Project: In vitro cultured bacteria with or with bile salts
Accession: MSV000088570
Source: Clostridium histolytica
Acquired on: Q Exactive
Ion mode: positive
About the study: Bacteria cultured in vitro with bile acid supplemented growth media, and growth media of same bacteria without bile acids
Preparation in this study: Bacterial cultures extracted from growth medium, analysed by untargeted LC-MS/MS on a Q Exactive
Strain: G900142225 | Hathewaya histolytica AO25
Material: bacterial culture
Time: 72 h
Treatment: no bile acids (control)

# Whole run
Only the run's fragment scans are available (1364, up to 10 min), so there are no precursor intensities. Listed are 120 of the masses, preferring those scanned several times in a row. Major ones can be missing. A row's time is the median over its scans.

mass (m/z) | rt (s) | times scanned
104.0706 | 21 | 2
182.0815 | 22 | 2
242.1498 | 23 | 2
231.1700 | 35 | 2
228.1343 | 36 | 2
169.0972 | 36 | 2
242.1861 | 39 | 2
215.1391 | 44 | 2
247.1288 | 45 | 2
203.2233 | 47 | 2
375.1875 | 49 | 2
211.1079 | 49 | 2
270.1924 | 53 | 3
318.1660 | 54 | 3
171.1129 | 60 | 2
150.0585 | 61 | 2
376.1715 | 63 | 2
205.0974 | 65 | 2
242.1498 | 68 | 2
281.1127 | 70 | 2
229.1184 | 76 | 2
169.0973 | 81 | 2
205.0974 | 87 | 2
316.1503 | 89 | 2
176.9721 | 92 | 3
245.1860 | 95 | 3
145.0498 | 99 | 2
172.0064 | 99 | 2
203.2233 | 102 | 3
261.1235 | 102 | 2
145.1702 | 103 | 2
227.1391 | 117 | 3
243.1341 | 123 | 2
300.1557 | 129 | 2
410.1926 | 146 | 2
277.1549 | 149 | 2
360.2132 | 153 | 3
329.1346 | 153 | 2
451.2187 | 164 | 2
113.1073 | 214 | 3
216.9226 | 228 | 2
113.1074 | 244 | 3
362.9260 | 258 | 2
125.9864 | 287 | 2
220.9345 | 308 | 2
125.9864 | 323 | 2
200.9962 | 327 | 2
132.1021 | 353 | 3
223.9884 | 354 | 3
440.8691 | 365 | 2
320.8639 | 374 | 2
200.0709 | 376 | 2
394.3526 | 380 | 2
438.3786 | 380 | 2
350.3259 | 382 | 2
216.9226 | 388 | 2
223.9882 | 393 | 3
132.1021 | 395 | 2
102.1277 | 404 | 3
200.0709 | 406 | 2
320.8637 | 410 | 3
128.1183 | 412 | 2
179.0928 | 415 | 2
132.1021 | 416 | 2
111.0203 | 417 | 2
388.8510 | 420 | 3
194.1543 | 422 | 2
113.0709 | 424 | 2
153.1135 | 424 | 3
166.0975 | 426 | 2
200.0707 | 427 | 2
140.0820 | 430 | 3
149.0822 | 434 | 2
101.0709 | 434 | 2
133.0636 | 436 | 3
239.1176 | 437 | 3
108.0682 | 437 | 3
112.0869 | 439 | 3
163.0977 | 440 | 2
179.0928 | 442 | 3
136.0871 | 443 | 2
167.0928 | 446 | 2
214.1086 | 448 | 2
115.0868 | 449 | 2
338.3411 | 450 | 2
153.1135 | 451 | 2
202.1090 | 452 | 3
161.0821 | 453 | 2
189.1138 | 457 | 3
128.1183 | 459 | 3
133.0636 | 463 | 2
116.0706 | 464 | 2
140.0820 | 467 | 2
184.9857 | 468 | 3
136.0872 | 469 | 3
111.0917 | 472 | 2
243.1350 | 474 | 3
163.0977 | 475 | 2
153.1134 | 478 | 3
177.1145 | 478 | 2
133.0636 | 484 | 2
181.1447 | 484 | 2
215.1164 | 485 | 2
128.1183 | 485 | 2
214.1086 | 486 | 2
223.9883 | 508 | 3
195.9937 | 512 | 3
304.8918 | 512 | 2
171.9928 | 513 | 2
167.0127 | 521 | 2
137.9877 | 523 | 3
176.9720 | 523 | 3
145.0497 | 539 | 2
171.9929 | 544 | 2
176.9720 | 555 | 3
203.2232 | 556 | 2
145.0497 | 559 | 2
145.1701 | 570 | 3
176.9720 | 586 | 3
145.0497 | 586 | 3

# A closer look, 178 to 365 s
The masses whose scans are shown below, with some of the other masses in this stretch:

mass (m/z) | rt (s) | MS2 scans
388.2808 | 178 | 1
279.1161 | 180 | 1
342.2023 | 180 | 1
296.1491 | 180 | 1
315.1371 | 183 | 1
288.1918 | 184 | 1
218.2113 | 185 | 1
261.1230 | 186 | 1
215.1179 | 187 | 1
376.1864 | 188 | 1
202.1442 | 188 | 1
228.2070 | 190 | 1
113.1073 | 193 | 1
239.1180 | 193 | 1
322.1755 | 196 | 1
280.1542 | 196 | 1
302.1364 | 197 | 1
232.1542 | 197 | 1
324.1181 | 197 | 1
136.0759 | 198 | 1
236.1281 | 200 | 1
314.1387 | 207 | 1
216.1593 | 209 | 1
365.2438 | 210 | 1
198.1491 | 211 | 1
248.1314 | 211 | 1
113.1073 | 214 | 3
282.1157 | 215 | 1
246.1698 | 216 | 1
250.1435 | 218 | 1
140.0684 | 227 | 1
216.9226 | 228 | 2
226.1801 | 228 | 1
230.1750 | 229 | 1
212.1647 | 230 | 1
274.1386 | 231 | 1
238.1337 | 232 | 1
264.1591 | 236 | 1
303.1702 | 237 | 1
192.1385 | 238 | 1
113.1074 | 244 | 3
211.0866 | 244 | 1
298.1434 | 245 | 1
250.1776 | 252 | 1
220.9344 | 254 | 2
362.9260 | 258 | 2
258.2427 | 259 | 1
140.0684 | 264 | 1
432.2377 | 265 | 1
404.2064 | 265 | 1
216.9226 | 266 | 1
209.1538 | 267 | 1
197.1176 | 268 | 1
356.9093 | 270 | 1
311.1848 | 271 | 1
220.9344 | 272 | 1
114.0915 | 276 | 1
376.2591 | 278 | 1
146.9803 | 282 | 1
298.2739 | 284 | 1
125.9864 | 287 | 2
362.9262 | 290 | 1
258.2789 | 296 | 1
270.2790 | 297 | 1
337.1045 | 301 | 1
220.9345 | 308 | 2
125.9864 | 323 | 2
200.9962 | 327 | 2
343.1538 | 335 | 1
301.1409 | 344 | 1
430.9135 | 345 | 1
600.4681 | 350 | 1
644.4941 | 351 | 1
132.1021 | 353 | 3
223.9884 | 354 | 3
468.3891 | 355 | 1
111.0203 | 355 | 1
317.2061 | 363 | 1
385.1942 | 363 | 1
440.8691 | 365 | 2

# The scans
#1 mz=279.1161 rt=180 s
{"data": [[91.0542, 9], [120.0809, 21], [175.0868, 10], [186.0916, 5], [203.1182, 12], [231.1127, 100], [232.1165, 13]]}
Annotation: C14H19N2O2S+; most likely C14H18N2O2S as [M+H]+. No structure assigned. (p = 0.98). Class: Carboxylic acids and derivatives.
Assigned peaks: 91.0542: C7H7+ | 120.0809: C8H10N+ | 175.0868: C10H11N2O+ | 186.0916: C12H12NO+ loss of C2H7NOS | 203.1182: C12H15N2O+ loss of C2H4OS | 231.1127: C13H15N2O2+ loss of CH4S
Chance of each structure for C14H18N2O2S [M+H]+: 21% 3-benzyl-6-(2-methylsulfanylethyl)piperazine-2,5-dione, CSCCC1NC(=O)C(Cc2ccccc2)NC1=O (in silico) | 79% none of these

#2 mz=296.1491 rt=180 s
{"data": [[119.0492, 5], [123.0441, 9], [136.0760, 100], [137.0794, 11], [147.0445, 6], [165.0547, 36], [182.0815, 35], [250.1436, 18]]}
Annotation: C15H22NO5+; most likely C15H21NO5 as [M+H]+. No structure assigned. (p = 0.99).
Assigned peaks: 119.0492: C8H7O+ | 123.0441: C7H7O2+ | 136.0760: C8H10NO+ | 147.0445: C9H7O2+ | 165.0547: C9H9O3+ | 182.0815: C9H12NO3+ | 250.1436: C14H20NO3+ loss of CH2O2

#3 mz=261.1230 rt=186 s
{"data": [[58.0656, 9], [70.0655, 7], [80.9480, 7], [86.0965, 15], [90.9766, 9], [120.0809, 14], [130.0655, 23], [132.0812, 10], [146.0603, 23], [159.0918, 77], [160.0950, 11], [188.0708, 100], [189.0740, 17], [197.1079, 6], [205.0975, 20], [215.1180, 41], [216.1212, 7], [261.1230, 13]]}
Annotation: C14H17N2O3+; most likely C14H16N2O3 as [M+H]+. No structure assigned. (p = 0.97).
Assigned peaks: 58.0656: C3H8N+ | 70.0655: C4H8N+ | 86.0965: C5H12N+ | 120.0809: C8H10N+ | 130.0655: C9H8N+ | 132.0812: C9H10N+ | 146.0603: C9H8NO+ | 159.0918: C10H11N2+ | 188.0708: C11H10NO2+ loss of C3H7NO | 197.1079: C13H13N2+ loss of CH2O2 + H2O | 205.0975: C11H13N2O2+ loss of C3H4O | 215.1180: C13H15N2O+ loss of CH2O2 | 261.1230: C14H17N2O3+ (precursor)
Chance of each structure for C14H16N2O3 [M+H]+: 12% 3-(1H-indol-3-yl)-2-(propanoylamino)propanoic acid, CCC(=O)NC(Cc1c[nH]c2ccccc12)C(=O)O (in silico) | 88% none of these

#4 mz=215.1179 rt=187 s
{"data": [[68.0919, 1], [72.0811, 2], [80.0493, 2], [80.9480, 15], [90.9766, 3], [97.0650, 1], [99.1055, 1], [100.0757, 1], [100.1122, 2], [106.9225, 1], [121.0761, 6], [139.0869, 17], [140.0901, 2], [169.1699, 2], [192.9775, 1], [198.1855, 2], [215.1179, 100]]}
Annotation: C13H15N2O+; most likely C13H14N2O as [M+H]+. No structure assigned. (p = 0.96).
Assigned peaks: 72.0811: C4H10N+ | 80.0493: C5H6N+ | 97.0650: C6H9O+ | 100.0757: C5H10NO+ | 121.0761: C7H9N2+ loss of C6H6O | 139.0869: C7H11N2O+ loss of C6H4 | 215.1179: C13H15N2O+ (precursor)

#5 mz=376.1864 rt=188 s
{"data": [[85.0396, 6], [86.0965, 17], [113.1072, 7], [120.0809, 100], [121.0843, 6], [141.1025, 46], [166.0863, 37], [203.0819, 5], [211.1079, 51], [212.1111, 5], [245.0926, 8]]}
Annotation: C19H26N3O5+; most likely C19H25N3O5 as [M+H]+. No structure assigned. (p = 0.97).
Assigned peaks: 85.0396: C3H5N2O+ | 86.0965: C5H12N+ | 113.1072: C6H13N2+ | 120.0809: C8H10N+ | 141.1025: C7H13N2O+ | 166.0863: C9H12NO2+ | 203.0819: C11H11N2O2+ | 211.1079: C10H15N2O3+ | 245.0926: C13H13N2O3+
Chance of each structure for C19H25N3O5 [M+H]+: 22% CC(C)CC1NC(=O)C(CC(=O)NC(Cc2ccccc2)C(=O)O)NC1=O (in silico) | 78% none of these

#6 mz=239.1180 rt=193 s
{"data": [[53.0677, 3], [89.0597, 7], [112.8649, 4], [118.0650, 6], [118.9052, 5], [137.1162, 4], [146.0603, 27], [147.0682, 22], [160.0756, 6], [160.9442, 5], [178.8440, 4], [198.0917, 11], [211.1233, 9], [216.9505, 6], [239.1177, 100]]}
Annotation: Composition C15H15N2O+; not identified further. (p = 1.00).
Assigned peaks: 118.0650: C8H8N+ | 146.0603: C9H8NO+ loss of C6H7N | 147.0682: C9H9NO+• | 160.0756: C10H10NO+ loss of C5H5N | 198.0917: C13H12NO+ loss of C2H3N | 211.1233: C14H15N2+ loss of CO | 239.1177: C15H15N2O+ (precursor)

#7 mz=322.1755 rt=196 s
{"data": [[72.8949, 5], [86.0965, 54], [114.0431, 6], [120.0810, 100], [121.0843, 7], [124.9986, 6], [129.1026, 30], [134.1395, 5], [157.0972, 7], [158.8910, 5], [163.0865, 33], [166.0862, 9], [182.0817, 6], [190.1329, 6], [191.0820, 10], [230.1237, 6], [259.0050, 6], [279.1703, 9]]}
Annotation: C16H24N3O4+; most likely C16H23N3O4 as [M+H]+. No structure assigned. (p = 0.98). Class: Carboxylic acids and derivatives.
Assigned peaks: 86.0965: C5H12N+ | 120.0810: C8H10N+ | 124.9986: C4HN2O3+ | 129.1026: C6H13N2O+ | 157.0972: C7H13N2O2+ | 163.0865: C9H11N2O+ | 166.0862: C9H12NO2+ | 182.0817: C9H12NO3+ | 191.0820: C10H11N2O2+ | 279.1703: C15H23N2O3+ loss of HNCO
Chance of each structure for C16H23N3O4 [M+H]+: 7% CC(C)CC(NC(N)=O)C(=O)NC(Cc1ccccc1)C(=O)O (in silico) | 4% CCC(C)C(NC(N)=O)C(=O)NC(Cc1ccccc1)C(=O)O (in silico) | 89% none of these

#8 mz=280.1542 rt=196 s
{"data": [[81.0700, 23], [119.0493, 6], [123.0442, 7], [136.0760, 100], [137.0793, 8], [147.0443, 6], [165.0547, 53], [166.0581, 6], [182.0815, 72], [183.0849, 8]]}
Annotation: [M+H]+ of C15H21NO4; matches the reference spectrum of c1(CC(NC(=O)CCCCC)C(=O)O)ccc(O)cc1.
Assigned peaks: 119.0493: C8H7O+ | 123.0442: C7H7O2+ | 136.0760: C8H10NO+ tyrosine immonium | 147.0443: C9H7O2+ | 165.0547: C9H9O3+ from *C(Cc1ccc(O)cc1)C(=O)O | 182.0815: C9H12NO3+ loss of C6H10O

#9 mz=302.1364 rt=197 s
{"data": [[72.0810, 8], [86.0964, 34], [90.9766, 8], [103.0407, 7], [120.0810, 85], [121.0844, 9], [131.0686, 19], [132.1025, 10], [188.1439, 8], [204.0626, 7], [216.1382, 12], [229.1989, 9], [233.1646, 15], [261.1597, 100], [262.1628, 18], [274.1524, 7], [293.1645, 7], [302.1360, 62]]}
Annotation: Elutes with scan 8, and together they fit one molecule, C15H21NO4, as [M+H]+ there and [M+Na]+ here. So this ion is probably C15H21NNaO4+.

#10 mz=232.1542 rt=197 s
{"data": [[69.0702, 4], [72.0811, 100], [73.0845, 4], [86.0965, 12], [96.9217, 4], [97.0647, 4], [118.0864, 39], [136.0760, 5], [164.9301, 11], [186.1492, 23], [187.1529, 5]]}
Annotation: Composition C11H22NO4+; not identified further. (p = 1.00).
Assigned peaks: 69.0702: C5H9+ | 72.0811: C4H10N+ | 86.0965: C5H12N+ | 97.0647: C6H9O+ | 118.0864: C5H12NO2+ | 136.0760: C8H10NO+ | 186.1492: C10H20NO2+ loss of CH2O2

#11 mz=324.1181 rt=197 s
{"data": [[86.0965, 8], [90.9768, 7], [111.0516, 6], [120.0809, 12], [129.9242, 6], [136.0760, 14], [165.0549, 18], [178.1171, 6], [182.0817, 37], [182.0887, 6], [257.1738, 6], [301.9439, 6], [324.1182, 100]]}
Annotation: Elutes with scan 8, and together they fit one molecule, C15H21NO4, as [M+H]+ there and [M+2Na-H]+ here. Going by this scan only: Low-mass fragments fit 136.0760 C8H10NO+, 120.0809 C8H10N+, 86.0965 C5H12N+. Often a marker: 136.0760 (tyrosine immonium), 120.0809 (phenylalanine immonium), 86.0965 (leucine or isoleucine immonium); isomers are possible. No formula scored well. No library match.

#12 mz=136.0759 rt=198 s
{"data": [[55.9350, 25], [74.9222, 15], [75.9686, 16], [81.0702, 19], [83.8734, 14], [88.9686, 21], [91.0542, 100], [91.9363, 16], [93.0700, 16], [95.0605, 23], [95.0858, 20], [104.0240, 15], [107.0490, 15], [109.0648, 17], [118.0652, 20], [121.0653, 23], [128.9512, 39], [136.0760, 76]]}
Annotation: Composition C8H10NO+; not identified further.

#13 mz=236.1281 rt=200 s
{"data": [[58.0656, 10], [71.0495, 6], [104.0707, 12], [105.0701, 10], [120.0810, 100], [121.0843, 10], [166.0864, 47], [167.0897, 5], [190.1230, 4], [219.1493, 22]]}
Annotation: C13H17NO3, [M+H]+: Phe-C4:0 or an isomer (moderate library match). CCCC(=O)NC(Cc1ccccc1)C(=O)O.
Assigned peaks: 71.0495: C4H7O+ | 120.0810: C8H10N+ | 166.0864: C9H12NO2+ loss of C4H6O | 190.1230: C12H16NO+ loss of CH2O2

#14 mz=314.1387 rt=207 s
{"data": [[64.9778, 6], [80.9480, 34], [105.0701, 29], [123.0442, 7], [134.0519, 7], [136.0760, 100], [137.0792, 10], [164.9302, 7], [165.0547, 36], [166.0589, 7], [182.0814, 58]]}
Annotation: [M+H]+ of C18H19NO4; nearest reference c1cccc(CCC(=O)NC(Cc2ccc(O)cc2)C(=O)O)c1, or a close isomer.
Assigned peaks: 105.0701: C8H9+ | 123.0442: C7H7O2+ | 136.0760: C8H10NO+ | 165.0547: C9H9O3+ | 182.0814: C9H12NO3+

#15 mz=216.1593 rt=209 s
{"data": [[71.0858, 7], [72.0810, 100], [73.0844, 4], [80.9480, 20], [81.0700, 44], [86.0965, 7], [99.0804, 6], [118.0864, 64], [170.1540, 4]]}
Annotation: C11H22NO3+; most likely C11H21NO3 as [M+H]+. No structure assigned. (p = 0.96).
Assigned peaks: 71.0858: C5H11+ | 72.0810: C4H10N+ | 81.0700: C6H9+ | 86.0965: C5H12N+ | 99.0804: C6H11O+ | 118.0864: C5H12NO2+ loss of C6H10O | 170.1540: C10H20NO+ loss of CH2O2

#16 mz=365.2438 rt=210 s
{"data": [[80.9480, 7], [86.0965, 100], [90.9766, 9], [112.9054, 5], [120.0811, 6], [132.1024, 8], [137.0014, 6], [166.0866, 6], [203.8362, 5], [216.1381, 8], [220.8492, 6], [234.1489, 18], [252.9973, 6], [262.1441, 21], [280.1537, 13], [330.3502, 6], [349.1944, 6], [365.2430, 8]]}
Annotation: Low-mass fragments fit 132.1024 C6H14NO2+, 120.0811 C8H10N+, 86.0965 C5H12N+. Often a marker: 86.0965 (leucine or isoleucine immonium); isomers are possible. Tentative formulas, best first: C20H33N2O4+, score 0.47. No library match.

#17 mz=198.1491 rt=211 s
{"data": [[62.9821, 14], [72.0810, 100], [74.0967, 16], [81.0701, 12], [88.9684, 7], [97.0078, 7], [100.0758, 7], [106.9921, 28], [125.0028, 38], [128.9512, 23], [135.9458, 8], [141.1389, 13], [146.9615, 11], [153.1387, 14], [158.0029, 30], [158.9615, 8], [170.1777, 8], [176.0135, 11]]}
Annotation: Composition C11H20NO2+; not identified further. Much of the strong signal is not assigned to this ion.

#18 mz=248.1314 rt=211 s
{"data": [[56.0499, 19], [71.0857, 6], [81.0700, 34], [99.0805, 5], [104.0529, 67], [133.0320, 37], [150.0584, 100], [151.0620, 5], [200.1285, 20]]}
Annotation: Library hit: Met-C6:0; C11H21NO3S; [M+H]+; C(C)CCCC(=O)NC(CCSC)C(=O)O.
Assigned peaks: 56.0499: C3H6N+ | 71.0857: C5H11+ from *CCCCC | 81.0700: C6H9+ | 99.0805: C6H11O+ from *C(=O)CCCCC | 104.0529: C4H10NS+ | 133.0320: C5H9O2S+ from *C(CCSC)C(=O)O | 150.0584: C5H12NO2S+ from *NC(CCSC)C(=O)O | 200.1285: C10H18NO3+ loss of CH4S

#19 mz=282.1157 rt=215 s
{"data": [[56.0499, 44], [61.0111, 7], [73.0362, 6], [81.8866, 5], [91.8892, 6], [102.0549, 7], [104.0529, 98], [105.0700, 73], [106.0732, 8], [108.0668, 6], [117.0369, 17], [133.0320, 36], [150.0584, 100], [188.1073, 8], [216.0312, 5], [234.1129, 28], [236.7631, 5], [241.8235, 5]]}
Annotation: C14H20NO3S+; most likely C14H19NO3S as [M+H]+. No structure assigned. (p = 0.97).
Assigned peaks: 56.0499: C3H6N+ | 61.0111: C2H5S+ | 102.0549: C4H8NO2+ | 104.0529: C4H10NS+ | 105.0700: C8H9+ | 117.0369: C5H9OS+ | 133.0320: C5H9O2S+ | 150.0584: C5H12NO2S+ | 188.1073: C12H14NO+ loss of C2H6O2S | 234.1129: C13H16NO3+ loss of CH4S

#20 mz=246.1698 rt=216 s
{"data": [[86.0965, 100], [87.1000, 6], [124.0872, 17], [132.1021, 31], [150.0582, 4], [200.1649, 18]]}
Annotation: Best ion formula, uncertain: C12H24NO4+. This spectrum alone may not be enough to confirm it. (p = 0.76).
Assigned peaks: 86.0965: C5H12N+ | 132.1021: C6H14NO2+ | 200.1649: C11H22NO2+ loss of CH2O2

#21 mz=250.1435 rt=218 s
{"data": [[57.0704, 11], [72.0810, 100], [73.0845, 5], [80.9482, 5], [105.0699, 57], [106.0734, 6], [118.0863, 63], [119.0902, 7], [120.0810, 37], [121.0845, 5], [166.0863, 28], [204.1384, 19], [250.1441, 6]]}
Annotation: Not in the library, but it fragments like FA 9:4 amide of leucine offset by -14.0157 = -CH2. Formula C14H19NO3, [M+H]+. Most simply one CH2 fewer (demethylated form or lower homolog), position undetermined. Treat the relationship as a lead only.
Assigned peaks: 72.0810: C4H10N+ | 105.0699: C8H9+ | 118.0863: C5H12NO2+ | 204.1384: C13H18NO+ loss of CH2O2 | 250.1441: C14H20NO3+ (precursor)

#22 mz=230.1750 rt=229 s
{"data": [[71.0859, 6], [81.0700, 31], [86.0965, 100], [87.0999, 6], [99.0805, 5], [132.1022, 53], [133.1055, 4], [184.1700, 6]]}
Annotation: C12H24NO3+; most likely C12H23NO3 as [M+H]+. No structure assigned. (p = 0.99). Class: Carboxylic acids and derivatives.
Assigned peaks: 71.0859: C5H11+ | 81.0700: C6H9+ | 86.0965: C5H12N+ | 99.0805: C6H11O+ | 132.1022: C6H14NO2+ loss of C6H10O | 184.1700: C11H22NO+ loss of CH2O2

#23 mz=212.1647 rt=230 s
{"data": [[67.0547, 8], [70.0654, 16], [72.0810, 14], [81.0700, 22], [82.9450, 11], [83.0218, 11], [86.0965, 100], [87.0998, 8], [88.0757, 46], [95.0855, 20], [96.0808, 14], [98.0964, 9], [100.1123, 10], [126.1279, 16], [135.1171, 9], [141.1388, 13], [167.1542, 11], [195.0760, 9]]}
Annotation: Composition C12H22NO2+; not identified further. (p = 0.98).
Assigned peaks: 67.0547: C5H7+ | 70.0654: C4H8N+ | 72.0810: C4H10N+ | 81.0700: C6H9+ | 86.0965: C5H12N+ | 88.0757: C4H10NO+ | 95.0855: C7H11+ | 96.0808: C6H10N+ | 98.0964: C6H12N+ | 100.1123: C6H14N+ | 126.1279: C8H16N+ loss of C4H6O2 | 135.1171: C10H15+ loss of C2H7NO2

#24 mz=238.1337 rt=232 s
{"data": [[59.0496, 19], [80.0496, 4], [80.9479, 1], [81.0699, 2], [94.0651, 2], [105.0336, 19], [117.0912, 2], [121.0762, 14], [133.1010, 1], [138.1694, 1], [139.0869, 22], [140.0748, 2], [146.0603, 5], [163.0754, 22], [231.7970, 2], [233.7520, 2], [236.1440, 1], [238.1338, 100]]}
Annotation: Best ion formula, uncertain: C15H16N3+. This spectrum alone may not be enough to confirm it.

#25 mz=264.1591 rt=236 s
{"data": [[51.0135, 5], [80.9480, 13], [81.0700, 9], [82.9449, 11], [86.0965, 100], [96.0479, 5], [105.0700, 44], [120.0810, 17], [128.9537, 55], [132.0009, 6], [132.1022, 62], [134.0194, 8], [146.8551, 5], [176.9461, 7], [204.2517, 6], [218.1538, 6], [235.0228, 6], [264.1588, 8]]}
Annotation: C15H22NO3+; most likely C15H21NO3 as [M+H]+. No structure assigned. (p = 0.93). Class: Carboxylic acids and derivatives.
Assigned peaks: 81.0700: C6H9+ | 86.0965: C5H12N+ | 105.0700: C8H9+ | 120.0810: C8H10N+ | 132.1022: C6H14NO2+ | 218.1538: C14H20NO+ loss of CH2O2 | 264.1588: C15H22NO3+ (precursor)

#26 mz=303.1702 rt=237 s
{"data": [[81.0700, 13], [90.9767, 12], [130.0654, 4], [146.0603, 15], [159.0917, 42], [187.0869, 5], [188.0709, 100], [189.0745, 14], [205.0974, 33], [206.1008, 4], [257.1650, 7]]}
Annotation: C17H23N2O3+; most likely C17H22N2O3 as [M+H]+. No structure assigned. (p = 0.96).
Assigned peaks: 81.0700: C6H9+ | 130.0654: C9H8N+ | 146.0603: C9H8NO+ | 159.0917: C10H11N2+ | 187.0869: C11H11N2O+ | 188.0709: C11H10NO2+ | 205.0974: C11H13N2O2+ loss of C6H10O | 257.1650: C16H21N2O+ loss of CH2O2
Chance of each structure for C17H22N2O3 [M+H]+: 9% 2-(hexanoylamino)-3-(1H-indol-3-yl)propanoic acid, CCCCCC(=O)NC(Cc1c[nH]c2ccccc12)C(=O)O (in silico) | 8% 3-(1H-indol-3-yl)-2-(3-methylpentanoylamino)propanoic acid, CCC(C)CC(=O)NC(Cc1c[nH]c2ccccc12)C(=O)O | 7% CC(C)C(C)C(=O)NC(Cc1c[nH]c2ccccc12)C(=O)O | 76% none of these

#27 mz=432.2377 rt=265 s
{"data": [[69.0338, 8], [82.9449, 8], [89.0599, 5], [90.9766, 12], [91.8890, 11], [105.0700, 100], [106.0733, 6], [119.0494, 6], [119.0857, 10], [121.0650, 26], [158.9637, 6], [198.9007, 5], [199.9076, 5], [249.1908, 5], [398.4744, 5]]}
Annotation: C24H34NO6+; most likely C24H30O6 as [M+NH4]+. No structure assigned. (p = 0.74).
Assigned peaks: 69.0338: C4H5O+ | 105.0700: C8H9+ | 119.0494: C8H7O+ | 119.0857: C9H11+ | 121.0650: C8H9O+
Chance of each structure for C24H30O6 [M+NH4]+: 9% Cc1ccc(C2OC3COC(c4ccc(C(C)C)cc4)OC3C(C(O)CO)O2)cc1 (in silico) | 3% Cc1ccc(C2OCC3OC(c4ccc(C(C)C)cc4)OC(C(O)CO)C3O2)cc1 (in silico) | 88% none of these

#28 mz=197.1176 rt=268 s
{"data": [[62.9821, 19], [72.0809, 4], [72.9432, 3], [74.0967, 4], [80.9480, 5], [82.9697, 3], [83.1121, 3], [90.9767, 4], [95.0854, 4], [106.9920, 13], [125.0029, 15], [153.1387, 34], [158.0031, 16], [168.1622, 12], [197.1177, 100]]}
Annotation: Best ion formula, uncertain: C11H17O3+. This spectrum alone may not be enough to confirm it. Much of the strong signal is not assigned to this ion.

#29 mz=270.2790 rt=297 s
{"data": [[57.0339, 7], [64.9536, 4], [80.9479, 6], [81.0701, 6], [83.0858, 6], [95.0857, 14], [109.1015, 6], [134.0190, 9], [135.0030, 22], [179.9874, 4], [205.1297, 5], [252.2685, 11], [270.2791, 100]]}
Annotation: Best ion formula, uncertain: C17H36NO+. (p = 0.78).
Assigned peaks: 57.0339: C3H5O+ | 81.0701: C6H9+ | 83.0858: C6H11+ | 95.0857: C7H11+ | 109.1015: C8H13+ | 252.2685: C17H34N+ loss of H2O | 270.2791: C17H36NO+ (precursor)

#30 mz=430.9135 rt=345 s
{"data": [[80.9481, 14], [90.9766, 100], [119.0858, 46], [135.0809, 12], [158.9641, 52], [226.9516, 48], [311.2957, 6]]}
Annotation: Likely salt cluster ion. (p = 0.84)

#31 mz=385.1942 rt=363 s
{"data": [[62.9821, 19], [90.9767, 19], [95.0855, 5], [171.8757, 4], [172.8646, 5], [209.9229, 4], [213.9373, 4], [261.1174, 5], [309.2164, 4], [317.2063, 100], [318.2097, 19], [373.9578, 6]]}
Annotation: Tentative formulas, best first: C22H29N2O2S+, score 0.20. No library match.

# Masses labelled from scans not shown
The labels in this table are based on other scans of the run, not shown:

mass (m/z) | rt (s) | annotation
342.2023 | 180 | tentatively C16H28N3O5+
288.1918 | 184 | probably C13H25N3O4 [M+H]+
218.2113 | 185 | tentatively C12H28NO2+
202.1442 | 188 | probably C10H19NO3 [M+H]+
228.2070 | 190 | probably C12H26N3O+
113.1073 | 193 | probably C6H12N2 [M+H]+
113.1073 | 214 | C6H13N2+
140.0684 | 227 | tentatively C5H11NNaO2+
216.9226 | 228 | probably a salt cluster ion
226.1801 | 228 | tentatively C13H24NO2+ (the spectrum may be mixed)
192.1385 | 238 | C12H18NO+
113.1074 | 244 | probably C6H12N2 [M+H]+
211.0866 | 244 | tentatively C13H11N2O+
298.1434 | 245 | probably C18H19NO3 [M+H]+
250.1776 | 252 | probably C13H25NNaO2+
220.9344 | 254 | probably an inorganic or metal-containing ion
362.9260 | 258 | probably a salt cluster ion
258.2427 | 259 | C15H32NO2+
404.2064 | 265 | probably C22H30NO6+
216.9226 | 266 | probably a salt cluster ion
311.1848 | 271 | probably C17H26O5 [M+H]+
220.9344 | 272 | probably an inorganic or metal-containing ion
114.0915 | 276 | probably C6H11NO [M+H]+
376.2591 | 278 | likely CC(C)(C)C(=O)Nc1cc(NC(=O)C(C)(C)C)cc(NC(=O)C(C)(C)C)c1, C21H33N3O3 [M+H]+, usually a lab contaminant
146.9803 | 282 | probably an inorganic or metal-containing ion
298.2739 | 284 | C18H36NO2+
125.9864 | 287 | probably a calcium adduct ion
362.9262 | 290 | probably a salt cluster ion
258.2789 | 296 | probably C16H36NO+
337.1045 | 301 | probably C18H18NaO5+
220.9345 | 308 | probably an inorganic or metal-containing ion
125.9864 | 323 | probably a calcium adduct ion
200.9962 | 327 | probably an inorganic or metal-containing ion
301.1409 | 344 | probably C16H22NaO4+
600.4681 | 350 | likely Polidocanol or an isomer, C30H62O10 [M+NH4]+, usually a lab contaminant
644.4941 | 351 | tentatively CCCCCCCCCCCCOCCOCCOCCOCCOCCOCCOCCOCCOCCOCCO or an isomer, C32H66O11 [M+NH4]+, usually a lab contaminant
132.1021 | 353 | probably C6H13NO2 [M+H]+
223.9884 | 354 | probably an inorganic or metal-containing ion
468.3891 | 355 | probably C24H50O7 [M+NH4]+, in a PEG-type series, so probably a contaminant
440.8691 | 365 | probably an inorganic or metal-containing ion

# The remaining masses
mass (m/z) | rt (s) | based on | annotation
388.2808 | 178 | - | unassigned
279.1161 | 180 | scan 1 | probably C14H18N2O2S [M+H]+
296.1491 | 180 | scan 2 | probably C15H21NO5 [M+H]+
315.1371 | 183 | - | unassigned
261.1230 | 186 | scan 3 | probably C14H16N2O3 [M+H]+
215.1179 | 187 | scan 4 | probably C13H14N2O [M+H]+
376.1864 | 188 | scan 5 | probably C19H25N3O5 [M+H]+
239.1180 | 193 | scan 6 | C15H15N2O+
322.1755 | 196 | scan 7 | probably C16H23N3O4 [M+H]+
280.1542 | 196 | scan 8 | putatively CCCCCC(=O)NC(Cc1ccc(O)cc1)C(=O)O, C15H21NO4 [M+H]+
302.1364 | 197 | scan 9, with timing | probably [M+Na]+ of the molecule that gives 280.1542 (putatively CCCCCC(=O)NC(Cc1ccc(O)cc1)C(=O)O)
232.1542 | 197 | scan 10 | C11H22NO4+
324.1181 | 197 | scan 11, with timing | probably [M+2Na-H]+ of the molecule that gives 280.1542 (putatively CCCCCC(=O)NC(Cc1ccc(O)cc1)C(=O)O)
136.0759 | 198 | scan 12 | probably C8H10NO+
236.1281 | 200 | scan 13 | tentatively Phe-C4:0 or an isomer, C13H17NO3 [M+H]+
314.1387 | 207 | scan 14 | tentatively O=C(CCc1ccccc1)NC(Cc1ccc(O)cc1)C(=O)O or an isomer, C18H19NO4 [M+H]+
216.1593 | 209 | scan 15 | probably C11H21NO3 [M+H]+
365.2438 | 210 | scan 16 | unassigned
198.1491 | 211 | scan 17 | probably C11H20NO2+ (the spectrum may be mixed)
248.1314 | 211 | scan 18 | putatively Met-C6:0, C11H21NO3S [M+H]+
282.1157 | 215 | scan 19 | probably C14H19NO3S [M+H]+
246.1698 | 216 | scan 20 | tentatively C12H24NO4+
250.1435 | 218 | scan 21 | probably C14H19NO3 [M+H]+
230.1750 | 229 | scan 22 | probably C12H23NO3 [M+H]+
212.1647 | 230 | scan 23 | C12H22NO2+
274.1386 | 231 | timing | probably [M+2Na-H]+ of the molecule that gives 230.1750 (C12H23NO3)
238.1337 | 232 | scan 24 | tentatively C15H16N3+
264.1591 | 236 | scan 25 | probably C15H21NO3 [M+H]+
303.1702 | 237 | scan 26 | probably C17H22N2O3 [M+H]+
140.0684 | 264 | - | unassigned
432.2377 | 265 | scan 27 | probably C24H30O6 [M+NH4]+
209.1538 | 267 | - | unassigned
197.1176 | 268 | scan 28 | tentatively C11H17O3+ (the spectrum may be mixed)
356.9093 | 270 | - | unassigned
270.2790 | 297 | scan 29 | tentatively C17H36NO+
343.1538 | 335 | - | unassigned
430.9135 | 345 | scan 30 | probably a salt cluster ion
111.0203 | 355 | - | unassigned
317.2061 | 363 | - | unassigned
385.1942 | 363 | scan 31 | unassigned

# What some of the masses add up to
- At 196 s, 3 masses probably come from one molecule, putatively CCCCCC(=O)NC(Cc1ccc(O)cc1)C(=O)O (C15H21NO4): 280.1542 [M+H]+, 302.1364 [M+Na]+ and 324.1181 [M+2Na-H]+.
- At 229 s, 2 masses probably come from one molecule, C12H23NO3: 230.1750 [M+H]+ and 274.1386 [M+2Na-H]+.